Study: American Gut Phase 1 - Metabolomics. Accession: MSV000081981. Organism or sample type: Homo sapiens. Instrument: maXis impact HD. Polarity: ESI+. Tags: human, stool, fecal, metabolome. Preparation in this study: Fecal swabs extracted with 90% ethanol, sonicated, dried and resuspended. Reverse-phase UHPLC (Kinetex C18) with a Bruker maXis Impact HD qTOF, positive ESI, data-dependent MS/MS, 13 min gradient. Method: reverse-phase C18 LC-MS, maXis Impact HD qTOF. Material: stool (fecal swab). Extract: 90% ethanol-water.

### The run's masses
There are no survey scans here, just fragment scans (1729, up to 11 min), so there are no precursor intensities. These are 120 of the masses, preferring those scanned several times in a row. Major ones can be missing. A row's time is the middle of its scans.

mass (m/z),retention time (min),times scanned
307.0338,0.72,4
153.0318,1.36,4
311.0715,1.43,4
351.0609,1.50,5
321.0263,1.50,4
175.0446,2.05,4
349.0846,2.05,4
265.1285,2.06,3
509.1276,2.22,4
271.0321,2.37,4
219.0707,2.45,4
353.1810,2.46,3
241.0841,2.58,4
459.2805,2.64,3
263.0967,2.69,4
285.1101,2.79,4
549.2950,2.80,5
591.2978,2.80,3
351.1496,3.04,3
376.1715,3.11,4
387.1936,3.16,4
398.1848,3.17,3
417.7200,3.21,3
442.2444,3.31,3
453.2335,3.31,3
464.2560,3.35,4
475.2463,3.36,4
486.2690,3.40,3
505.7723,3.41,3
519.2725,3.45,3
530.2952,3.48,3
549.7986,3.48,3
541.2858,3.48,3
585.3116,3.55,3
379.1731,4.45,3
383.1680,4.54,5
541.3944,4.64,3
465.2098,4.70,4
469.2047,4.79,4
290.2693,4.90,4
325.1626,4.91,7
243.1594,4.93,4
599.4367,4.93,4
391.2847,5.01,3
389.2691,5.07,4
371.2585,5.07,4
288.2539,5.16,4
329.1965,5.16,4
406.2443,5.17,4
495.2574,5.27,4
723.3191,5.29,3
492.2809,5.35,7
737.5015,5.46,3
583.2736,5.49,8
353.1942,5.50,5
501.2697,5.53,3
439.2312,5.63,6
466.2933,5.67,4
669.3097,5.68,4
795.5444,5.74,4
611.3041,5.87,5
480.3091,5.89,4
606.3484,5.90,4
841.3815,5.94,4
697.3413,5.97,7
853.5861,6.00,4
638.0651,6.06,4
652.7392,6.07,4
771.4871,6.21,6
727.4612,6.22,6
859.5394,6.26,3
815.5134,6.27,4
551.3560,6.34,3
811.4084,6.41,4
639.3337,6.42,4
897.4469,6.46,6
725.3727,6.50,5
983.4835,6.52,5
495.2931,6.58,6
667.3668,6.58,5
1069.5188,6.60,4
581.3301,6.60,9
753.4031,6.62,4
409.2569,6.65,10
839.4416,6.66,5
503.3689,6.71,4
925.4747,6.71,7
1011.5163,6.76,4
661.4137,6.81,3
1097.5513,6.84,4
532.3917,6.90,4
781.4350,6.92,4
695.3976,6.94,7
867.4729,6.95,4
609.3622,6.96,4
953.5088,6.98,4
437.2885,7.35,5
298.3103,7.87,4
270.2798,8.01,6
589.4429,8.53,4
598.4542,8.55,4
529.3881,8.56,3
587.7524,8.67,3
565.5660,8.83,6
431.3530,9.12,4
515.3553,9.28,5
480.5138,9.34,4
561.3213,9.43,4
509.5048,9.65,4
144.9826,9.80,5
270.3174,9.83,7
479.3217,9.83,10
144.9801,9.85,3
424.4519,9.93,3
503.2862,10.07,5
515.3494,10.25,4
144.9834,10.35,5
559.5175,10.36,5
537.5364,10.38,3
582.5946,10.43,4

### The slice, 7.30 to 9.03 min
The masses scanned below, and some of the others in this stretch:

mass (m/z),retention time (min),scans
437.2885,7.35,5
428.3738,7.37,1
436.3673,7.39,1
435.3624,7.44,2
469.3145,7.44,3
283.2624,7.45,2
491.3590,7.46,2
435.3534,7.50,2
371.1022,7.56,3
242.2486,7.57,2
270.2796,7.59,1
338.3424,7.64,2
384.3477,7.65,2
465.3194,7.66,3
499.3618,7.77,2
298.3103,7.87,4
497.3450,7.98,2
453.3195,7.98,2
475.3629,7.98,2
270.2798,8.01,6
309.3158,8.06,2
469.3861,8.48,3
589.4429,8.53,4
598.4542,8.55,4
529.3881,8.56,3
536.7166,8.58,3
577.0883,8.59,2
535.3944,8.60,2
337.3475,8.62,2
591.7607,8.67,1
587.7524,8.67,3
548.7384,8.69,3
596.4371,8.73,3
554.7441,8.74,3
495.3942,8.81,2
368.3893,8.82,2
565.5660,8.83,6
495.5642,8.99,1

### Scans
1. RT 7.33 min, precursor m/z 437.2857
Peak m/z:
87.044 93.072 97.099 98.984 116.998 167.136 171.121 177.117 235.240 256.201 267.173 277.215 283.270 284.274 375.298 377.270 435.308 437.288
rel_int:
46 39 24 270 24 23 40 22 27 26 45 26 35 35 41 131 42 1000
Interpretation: Best ion formula, uncertain: C23H42NaO6+. A better scan would help confirm this.

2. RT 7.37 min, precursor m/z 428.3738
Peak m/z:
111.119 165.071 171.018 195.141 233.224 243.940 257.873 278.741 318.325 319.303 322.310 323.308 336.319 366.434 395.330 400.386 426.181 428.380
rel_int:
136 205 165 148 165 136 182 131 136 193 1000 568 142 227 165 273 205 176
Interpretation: Best ion formula, uncertain: C25H50NO4+.

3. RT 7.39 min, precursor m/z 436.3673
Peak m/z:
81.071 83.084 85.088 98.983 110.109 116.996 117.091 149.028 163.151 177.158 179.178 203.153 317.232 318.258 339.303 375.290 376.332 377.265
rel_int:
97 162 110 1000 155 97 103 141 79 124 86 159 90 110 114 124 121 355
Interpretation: No confident formula. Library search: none.

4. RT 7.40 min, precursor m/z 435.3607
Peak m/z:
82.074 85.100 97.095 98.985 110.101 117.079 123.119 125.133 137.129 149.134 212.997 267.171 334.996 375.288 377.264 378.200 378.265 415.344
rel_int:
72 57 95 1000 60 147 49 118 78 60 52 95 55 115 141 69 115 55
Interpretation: Ion C24H52O4P+, likely [M+H]+ of C24H51O4P; structure open.

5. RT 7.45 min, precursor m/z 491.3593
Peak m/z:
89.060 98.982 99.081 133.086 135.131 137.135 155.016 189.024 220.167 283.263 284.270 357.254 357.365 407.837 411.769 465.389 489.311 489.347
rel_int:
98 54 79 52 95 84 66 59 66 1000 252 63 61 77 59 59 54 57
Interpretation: Tentatively CCCCCCCCCCCCCCCC(=O)OCCOCCOCCOCCOCC(=O)O or a related isomer (C26H50O8, [M+H]+). A better scan would help confirm this.
Annotated peaks:
89.060 C4H9O2+
99.081 C6H11O+
283.263 C18H35O2+

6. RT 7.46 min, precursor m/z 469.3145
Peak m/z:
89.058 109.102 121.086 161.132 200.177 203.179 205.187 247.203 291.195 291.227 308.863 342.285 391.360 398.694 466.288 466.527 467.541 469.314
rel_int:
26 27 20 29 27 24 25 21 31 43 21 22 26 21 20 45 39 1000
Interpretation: Best ion formula, uncertain: C24H46NaO7+. Another ion of the same compound would help confirm this.

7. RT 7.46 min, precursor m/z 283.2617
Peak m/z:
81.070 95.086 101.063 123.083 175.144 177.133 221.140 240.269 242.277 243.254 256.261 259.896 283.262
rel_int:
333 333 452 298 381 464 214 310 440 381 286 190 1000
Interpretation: Best ion formula, uncertain: C18H35O2+. A better scan would help confirm this. Much of the strong signal is not assigned to this ion.

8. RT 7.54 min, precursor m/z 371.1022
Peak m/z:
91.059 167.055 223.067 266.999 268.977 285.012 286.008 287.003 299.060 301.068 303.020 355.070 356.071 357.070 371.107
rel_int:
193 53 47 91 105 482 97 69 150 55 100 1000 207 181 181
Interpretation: Reads as siloxane background ion.

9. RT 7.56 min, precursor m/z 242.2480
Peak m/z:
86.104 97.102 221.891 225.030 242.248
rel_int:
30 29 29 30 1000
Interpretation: Best ion formula, uncertain: C15H32NO+.

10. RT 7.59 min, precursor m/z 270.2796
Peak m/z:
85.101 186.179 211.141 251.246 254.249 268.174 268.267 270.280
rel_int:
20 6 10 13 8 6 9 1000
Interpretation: Best ion formula, uncertain: C17H36NO+.

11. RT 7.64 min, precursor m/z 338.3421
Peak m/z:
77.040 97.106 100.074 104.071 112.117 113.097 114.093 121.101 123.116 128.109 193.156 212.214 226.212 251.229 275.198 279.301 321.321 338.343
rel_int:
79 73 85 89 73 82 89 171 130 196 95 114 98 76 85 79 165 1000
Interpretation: Composition C22H44NO+; not identified further. A better scan would help confirm this.

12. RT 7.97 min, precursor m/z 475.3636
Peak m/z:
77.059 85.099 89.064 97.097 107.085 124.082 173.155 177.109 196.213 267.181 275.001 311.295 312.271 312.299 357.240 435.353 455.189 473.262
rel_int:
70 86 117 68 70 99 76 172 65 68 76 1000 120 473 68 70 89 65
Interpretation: Composition C26H51O7+; not identified further.
Annotated peaks:
77.059 C3H9O2+
107.085 C8H11+
267.181 C12H27O6+
311.295 C20H39O2+

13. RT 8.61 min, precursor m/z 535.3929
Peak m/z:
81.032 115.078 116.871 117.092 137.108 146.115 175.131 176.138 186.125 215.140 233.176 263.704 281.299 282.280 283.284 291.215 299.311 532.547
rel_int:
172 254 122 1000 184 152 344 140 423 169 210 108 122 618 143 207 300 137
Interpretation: Small ions: 137.108 C8H13N2+. No confident formula. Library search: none.

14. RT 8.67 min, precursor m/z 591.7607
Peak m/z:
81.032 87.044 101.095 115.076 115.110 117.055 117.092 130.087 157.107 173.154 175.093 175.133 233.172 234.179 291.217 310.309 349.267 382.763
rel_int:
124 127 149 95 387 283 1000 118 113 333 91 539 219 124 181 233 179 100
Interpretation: Small ions: 173.154 C10H21O2+, 117.092 C6H13O2+, 117.055 C5H9O3+, 87.044 C4H7O2+. No confident formula. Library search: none.

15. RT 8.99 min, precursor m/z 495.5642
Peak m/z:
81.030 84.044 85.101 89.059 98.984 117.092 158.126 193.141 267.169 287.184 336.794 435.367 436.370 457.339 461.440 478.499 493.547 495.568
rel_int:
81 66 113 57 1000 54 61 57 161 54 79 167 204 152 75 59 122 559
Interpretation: Small ions: 89.059 C4H9O2+, 85.101 C6H13+, 84.044 C4H6NO+. No confident formula. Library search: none.

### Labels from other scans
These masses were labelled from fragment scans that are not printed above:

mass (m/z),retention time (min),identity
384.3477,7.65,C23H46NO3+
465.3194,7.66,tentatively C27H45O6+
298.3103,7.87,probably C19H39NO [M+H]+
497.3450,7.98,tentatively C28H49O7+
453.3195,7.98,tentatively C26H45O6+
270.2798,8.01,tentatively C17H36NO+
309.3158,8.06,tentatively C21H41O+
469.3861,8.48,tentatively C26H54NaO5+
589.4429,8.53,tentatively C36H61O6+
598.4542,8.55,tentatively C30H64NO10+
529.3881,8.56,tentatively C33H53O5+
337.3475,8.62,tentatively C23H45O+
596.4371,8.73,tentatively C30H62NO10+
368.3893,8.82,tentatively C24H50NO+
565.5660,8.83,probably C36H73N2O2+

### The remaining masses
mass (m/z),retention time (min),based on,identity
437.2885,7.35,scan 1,tentatively C23H42NaO6+
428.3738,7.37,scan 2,tentatively C25H50NO4+
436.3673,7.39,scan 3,not assigned
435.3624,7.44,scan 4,probably C24H51O4P [M+H]+
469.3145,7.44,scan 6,tentatively C24H46NaO7+
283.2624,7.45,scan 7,tentatively C18H35O2+ (the spectrum may be mixed)
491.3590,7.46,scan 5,"tentatively CCCCCCCCCCCCCCCC(=O)OCCOCCOCCOCCOCC(=O)O or an isomer, C26H50O8 [M+H]+, usually a lab contaminant"
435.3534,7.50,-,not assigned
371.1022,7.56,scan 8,probably a siloxane background ion
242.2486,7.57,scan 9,tentatively C15H32NO+
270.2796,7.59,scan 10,tentatively C17H36NO+
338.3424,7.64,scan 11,probably C22H44NO+
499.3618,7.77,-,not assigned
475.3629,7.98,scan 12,C26H51O7+
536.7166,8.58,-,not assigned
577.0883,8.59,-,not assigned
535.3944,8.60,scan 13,not assigned
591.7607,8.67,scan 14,not assigned
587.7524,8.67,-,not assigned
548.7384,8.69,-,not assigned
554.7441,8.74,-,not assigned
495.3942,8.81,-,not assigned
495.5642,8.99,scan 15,not assigned